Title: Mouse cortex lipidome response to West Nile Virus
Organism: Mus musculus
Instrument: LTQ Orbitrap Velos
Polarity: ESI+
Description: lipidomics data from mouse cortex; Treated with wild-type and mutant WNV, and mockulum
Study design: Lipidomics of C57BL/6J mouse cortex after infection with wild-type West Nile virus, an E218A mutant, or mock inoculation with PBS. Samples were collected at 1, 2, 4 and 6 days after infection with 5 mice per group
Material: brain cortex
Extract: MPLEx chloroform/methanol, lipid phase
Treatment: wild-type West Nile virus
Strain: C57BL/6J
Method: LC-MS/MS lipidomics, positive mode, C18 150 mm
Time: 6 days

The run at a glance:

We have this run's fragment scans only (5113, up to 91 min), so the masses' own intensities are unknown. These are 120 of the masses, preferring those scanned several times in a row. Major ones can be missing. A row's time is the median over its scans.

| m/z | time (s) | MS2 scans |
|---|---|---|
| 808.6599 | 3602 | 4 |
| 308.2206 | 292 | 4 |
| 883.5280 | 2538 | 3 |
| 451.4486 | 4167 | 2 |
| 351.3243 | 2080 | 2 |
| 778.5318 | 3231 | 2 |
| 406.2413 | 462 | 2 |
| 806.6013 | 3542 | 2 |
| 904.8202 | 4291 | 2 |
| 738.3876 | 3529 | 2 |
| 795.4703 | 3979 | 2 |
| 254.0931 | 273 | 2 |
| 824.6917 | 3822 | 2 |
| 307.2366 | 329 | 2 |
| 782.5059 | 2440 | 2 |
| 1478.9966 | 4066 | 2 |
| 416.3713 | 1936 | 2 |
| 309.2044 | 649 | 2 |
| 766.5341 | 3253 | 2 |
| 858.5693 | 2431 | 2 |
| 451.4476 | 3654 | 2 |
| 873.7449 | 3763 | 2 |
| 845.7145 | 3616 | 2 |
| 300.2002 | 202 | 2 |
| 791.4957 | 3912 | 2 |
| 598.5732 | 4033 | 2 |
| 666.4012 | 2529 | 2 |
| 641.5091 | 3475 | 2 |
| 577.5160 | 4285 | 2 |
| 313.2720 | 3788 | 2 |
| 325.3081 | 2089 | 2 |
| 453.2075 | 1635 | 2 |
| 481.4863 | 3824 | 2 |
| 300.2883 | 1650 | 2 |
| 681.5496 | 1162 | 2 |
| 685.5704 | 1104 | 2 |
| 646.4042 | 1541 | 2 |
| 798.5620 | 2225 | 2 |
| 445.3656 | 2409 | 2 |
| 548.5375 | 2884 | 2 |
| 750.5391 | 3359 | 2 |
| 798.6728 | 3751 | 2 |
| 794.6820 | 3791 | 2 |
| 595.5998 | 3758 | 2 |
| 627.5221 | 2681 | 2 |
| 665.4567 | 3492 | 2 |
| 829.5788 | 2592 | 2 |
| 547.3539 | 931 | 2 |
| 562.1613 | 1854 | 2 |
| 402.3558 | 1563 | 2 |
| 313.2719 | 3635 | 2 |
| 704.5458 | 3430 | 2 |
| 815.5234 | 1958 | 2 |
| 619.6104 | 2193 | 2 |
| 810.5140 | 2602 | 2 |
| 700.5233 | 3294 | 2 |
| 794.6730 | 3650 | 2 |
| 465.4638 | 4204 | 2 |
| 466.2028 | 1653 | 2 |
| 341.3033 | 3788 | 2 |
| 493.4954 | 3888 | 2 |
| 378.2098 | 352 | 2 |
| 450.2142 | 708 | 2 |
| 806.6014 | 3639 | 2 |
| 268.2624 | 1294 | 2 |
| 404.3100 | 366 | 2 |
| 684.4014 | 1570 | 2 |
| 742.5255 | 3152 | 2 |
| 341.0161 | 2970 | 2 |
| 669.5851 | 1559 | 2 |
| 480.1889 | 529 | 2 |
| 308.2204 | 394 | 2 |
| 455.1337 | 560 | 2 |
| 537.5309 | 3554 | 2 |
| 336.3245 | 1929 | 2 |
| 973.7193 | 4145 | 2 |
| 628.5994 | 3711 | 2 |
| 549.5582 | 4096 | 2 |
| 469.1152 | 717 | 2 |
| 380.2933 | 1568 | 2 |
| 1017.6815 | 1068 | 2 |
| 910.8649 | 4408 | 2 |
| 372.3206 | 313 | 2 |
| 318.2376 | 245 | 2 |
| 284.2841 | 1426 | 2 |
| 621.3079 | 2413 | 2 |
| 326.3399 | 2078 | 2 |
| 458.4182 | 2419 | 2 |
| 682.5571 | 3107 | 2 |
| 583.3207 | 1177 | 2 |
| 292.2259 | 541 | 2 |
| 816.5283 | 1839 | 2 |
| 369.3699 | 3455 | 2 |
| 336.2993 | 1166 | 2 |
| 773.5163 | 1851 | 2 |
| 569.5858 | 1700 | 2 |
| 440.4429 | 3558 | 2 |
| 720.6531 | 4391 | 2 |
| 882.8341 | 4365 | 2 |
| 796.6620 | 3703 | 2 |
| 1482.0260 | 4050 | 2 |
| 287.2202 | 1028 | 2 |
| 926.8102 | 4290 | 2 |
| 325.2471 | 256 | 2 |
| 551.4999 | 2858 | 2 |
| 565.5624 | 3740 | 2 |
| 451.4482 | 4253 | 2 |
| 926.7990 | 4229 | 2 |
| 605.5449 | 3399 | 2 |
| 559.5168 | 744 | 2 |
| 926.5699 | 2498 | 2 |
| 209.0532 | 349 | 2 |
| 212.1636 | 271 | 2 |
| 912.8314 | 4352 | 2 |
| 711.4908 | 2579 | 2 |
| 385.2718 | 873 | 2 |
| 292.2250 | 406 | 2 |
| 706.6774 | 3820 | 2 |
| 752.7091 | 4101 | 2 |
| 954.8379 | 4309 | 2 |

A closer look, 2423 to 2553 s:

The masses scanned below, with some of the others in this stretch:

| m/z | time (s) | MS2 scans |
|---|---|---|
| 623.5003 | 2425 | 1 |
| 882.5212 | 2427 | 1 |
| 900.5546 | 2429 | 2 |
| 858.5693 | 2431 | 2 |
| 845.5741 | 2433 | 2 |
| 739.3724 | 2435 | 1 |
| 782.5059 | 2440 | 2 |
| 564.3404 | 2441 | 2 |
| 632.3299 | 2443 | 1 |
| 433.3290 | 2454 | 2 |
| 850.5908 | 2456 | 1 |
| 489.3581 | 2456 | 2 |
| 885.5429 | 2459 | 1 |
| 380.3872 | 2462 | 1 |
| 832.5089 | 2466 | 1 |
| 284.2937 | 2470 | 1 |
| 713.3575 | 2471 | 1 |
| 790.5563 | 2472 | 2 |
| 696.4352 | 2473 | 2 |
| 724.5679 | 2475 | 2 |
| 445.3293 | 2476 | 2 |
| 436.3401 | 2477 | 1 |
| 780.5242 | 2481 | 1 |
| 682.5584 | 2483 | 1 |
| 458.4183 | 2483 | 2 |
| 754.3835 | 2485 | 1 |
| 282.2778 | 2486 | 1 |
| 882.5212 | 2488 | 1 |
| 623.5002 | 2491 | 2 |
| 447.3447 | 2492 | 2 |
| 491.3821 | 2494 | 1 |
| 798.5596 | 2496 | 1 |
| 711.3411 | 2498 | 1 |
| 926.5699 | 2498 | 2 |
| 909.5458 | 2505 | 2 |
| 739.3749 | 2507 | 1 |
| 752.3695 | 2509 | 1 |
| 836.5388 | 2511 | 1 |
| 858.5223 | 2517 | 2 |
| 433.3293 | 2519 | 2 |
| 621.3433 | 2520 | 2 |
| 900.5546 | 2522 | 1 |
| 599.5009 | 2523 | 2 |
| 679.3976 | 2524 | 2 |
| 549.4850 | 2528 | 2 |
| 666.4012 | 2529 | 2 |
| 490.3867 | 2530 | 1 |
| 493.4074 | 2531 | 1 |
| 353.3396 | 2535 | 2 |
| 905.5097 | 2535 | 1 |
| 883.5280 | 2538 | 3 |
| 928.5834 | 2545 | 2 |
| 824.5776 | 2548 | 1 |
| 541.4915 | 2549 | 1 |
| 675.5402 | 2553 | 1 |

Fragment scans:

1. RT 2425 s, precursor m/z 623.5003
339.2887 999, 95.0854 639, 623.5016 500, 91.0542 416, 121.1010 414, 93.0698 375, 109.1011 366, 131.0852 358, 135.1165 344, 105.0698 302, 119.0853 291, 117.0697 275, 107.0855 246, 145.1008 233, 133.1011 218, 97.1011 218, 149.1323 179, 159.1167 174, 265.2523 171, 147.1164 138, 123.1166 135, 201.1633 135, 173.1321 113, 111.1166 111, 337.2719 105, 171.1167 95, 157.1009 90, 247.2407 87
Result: C41H67O4+; most likely C41H68O5 as [M+H-H2O]+. No structure assigned. Confidence 0.95. Likely class: Glycerolipids.

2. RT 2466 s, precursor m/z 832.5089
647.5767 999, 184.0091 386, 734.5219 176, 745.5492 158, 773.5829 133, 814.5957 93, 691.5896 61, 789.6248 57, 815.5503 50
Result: Composition C46H75NO10P+; not identified further. A better scan would help confirm this. Confidence 0.92.

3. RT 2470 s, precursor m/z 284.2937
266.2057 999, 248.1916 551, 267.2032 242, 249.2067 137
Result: Ion formula probably C18H38NO+. Much of the strong signal is not assigned to this ion.

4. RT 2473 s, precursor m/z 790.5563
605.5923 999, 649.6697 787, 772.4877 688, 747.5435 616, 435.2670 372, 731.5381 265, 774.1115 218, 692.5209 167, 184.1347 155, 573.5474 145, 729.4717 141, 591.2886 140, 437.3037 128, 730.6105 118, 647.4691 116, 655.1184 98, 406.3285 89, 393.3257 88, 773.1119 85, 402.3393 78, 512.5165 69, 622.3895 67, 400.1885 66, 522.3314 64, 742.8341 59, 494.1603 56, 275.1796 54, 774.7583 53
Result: Ion formula probably C42H81NO10P+. A better scan would help confirm this.

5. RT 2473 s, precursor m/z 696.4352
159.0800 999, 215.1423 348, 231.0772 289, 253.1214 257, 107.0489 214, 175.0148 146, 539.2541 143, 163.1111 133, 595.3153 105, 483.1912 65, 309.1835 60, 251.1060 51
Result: Formula candidates: C41H63NO6P+, score 0.16. By mass alone: 107.0489 C7H7O+.

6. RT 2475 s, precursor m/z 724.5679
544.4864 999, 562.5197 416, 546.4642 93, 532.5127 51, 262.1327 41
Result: C42H78NO8+; most likely C42H79NO9 as [M+H-H2O]+. No structure assigned. Confidence 0.72.

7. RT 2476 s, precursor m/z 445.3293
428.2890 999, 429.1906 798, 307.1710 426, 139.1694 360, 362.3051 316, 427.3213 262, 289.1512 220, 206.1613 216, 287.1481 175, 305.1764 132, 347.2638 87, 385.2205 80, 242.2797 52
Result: Ion formula probably C28H45O4+. Much of the strong signal is not assigned to this ion.

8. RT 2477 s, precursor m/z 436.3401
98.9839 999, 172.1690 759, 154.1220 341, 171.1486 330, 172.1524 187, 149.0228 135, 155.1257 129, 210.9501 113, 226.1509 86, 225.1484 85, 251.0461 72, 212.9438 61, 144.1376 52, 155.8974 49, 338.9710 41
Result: Ion formula probably C26H46NO4+. Another ion of the same compound would help confirm this.

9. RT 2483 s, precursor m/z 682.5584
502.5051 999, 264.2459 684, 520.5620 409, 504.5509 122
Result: Reads as inorganic or metal-containing ion. A better scan would help confirm this. Confidence 0.78.

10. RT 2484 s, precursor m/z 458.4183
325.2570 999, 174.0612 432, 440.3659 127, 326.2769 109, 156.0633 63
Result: Composition C27H56NO4+; not identified further. A better scan would help confirm this. Much of the strong signal is not assigned to this ion.

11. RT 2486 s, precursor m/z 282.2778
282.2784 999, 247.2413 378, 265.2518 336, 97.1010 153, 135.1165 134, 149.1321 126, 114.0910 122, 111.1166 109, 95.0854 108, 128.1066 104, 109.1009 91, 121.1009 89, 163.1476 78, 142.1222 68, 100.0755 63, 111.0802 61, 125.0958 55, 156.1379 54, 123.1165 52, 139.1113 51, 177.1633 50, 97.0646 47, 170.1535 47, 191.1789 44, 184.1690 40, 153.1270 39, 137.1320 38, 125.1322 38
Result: A weak lead: FA 18:1 amide, C18H35NO, [M+H]+. Confidence 0.53.

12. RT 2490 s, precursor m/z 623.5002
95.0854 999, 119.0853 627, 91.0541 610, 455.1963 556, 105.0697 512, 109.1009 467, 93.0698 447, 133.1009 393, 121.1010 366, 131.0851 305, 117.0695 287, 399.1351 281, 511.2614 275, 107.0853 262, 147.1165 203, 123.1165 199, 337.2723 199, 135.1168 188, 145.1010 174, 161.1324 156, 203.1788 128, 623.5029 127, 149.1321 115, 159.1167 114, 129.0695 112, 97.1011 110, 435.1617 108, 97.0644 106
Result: C41H67O4+; most likely C41H68O5 as [M+H-H2O]+. No structure assigned. Confidence 0.90. Likely class: Glycerolipids.

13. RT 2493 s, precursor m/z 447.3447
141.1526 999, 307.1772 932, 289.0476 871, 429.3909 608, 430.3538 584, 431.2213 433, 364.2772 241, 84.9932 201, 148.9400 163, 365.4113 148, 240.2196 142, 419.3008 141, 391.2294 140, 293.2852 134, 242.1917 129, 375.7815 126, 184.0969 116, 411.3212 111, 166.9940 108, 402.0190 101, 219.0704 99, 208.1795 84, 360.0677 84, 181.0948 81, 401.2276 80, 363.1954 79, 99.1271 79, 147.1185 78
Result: Ion formula probably C28H47O4+. A better scan would help confirm this. Much of the strong signal is not assigned to this ion.

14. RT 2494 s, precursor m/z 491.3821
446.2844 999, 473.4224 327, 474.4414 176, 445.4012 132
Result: Ion formula probably C29H51N2O4+. A better scan would help confirm this. Much of the strong signal is not assigned to this ion.

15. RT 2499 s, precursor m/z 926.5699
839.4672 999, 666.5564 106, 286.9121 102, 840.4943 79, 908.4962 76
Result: Ion formula probably C49H85NO13P+. Another ion of the same compound would help confirm this. Confidence 0.65.

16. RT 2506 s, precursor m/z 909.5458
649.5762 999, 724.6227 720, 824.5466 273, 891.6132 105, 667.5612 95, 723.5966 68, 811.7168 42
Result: Ion formula probably C49H82O13P+. A better scan would help confirm this.

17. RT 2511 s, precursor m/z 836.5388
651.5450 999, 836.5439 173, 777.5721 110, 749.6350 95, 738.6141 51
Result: Ion formula probably C46H79NO10P+. Confidence 0.78.

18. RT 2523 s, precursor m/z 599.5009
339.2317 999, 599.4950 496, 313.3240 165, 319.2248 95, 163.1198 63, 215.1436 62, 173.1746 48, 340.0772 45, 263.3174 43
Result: Ion formula probably C39H67O4+. Much of the strong signal is not assigned to this ion.

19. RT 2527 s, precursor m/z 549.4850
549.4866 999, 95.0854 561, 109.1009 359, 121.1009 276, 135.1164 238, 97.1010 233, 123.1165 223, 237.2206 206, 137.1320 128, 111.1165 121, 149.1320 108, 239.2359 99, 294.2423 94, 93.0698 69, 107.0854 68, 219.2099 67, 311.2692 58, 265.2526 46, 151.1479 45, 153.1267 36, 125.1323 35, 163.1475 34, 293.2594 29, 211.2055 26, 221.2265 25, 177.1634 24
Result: C35H65O4+; most likely C35H66O5 as [M+H-H2O]+. No structure assigned. Confidence 0.92. Likely class: Glycerolipids.

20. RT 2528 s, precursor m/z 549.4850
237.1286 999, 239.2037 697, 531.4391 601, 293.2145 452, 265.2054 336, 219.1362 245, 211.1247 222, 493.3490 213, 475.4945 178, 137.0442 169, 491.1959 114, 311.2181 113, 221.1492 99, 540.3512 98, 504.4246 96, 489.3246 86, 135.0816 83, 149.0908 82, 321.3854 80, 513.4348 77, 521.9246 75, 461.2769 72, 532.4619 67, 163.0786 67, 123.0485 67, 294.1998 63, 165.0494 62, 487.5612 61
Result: Composition C35H65O4+; not identified further. A better scan would help confirm this.

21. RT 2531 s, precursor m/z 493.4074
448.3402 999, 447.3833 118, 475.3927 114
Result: Formula candidates: C27H57O7+, score 0.17.

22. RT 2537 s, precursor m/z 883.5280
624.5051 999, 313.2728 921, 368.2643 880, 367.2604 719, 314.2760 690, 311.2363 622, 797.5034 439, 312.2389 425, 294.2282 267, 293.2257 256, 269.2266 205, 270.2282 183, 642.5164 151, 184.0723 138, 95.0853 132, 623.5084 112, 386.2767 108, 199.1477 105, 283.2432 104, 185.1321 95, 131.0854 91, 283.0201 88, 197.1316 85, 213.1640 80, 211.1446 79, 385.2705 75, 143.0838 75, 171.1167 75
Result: Lipid PI 38:6 (C47H79O13P, [M+H]+); chains and positions are not fixed. Confidence 0.91.

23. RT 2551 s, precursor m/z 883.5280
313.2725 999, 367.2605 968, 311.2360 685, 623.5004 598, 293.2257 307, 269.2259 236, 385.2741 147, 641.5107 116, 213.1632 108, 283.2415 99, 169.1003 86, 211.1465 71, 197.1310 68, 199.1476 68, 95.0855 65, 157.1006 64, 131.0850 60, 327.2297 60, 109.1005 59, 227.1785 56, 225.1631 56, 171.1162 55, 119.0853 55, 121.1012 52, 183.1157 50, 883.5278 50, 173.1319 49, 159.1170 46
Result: Lipid PI 38:6 (C47H79O13P, [M+H]+); chains and positions are not fixed. Confidence 0.95.

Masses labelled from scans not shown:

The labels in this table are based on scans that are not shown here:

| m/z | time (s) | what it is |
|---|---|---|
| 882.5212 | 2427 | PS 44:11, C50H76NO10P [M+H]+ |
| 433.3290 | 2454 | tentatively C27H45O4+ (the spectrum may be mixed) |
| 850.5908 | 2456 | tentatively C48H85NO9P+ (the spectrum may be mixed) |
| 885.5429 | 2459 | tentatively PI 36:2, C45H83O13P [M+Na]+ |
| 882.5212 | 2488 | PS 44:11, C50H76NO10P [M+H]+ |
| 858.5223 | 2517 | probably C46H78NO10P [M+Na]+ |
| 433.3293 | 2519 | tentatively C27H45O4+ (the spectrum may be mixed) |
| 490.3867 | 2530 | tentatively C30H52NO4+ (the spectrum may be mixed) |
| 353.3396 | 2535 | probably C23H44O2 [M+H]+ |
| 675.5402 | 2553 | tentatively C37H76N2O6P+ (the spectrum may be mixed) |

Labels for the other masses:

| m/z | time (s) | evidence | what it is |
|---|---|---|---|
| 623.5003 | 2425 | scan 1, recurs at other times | probably C41H68O5 [M+H-H2O]+ (perhaps background, or a peak's tail) |
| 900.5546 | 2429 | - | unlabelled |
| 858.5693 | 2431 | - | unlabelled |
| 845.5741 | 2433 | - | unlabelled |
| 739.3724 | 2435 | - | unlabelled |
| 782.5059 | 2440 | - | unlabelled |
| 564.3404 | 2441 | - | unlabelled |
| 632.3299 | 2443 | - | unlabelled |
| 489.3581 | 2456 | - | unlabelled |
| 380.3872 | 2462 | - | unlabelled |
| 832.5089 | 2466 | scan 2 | probably C46H75NO10P+ |
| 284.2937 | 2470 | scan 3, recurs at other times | tentatively C18H38NO+ (the spectrum may be mixed) (perhaps background, or a peak's tail) |
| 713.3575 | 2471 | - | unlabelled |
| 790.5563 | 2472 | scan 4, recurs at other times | tentatively C42H81NO10P+ (perhaps background, or a peak's tail) |
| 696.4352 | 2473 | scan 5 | unlabelled |
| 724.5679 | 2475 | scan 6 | probably C42H79NO9 [M+H-H2O]+ |
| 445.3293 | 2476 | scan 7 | tentatively C28H45O4+ (the spectrum may be mixed) |
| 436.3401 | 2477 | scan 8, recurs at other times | tentatively C26H46NO4+ (perhaps background, or a peak's tail) |
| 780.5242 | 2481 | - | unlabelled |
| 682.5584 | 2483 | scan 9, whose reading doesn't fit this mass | unlabelled |
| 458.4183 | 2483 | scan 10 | probably C27H56NO4+ (the spectrum may be mixed) |
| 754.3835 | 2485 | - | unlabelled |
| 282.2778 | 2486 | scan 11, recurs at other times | tentatively FA 18:1 amide, C18H35NO [M+H]+, usually a lab contaminant (perhaps background, or a peak's tail) |
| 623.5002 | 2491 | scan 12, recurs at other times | probably C41H68O5 [M+H-H2O]+ (perhaps background, or a peak's tail) |
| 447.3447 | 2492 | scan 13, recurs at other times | tentatively C28H47O4+ (the spectrum may be mixed) (perhaps background, or a peak's tail) |
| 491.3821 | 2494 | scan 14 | tentatively C29H51N2O4+ (the spectrum may be mixed) |
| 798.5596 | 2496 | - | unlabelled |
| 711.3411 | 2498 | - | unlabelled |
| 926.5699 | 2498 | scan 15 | tentatively C49H85NO13P+ |
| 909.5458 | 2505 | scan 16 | tentatively C49H82O13P+ |
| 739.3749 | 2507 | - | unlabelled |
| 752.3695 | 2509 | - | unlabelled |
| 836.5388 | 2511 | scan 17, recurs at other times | tentatively C46H79NO10P+ (perhaps background, or a peak's tail) |
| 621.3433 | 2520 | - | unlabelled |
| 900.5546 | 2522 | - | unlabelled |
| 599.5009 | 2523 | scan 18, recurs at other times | tentatively C39H67O4+ (the spectrum may be mixed) (perhaps background, or a peak's tail) |
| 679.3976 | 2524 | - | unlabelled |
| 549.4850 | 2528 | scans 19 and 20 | probably C35H66O5 [M+H-H2O]+ |
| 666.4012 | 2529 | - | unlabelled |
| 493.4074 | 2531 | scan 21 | unlabelled |
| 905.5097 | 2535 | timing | probably [M+Na]+ of the molecule that gives 883.5280 (PI 38:6) |
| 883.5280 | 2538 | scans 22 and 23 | PI 38:6, C47H79O13P [M+H]+ |
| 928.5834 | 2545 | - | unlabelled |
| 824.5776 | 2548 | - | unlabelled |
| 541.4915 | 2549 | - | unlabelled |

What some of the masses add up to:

- At 2538 s, 2 masses probably come from one molecule, PI 38:6 (C47H79O13P): 883.5280 [M+H]+ and 905.5097 [M+Na]+.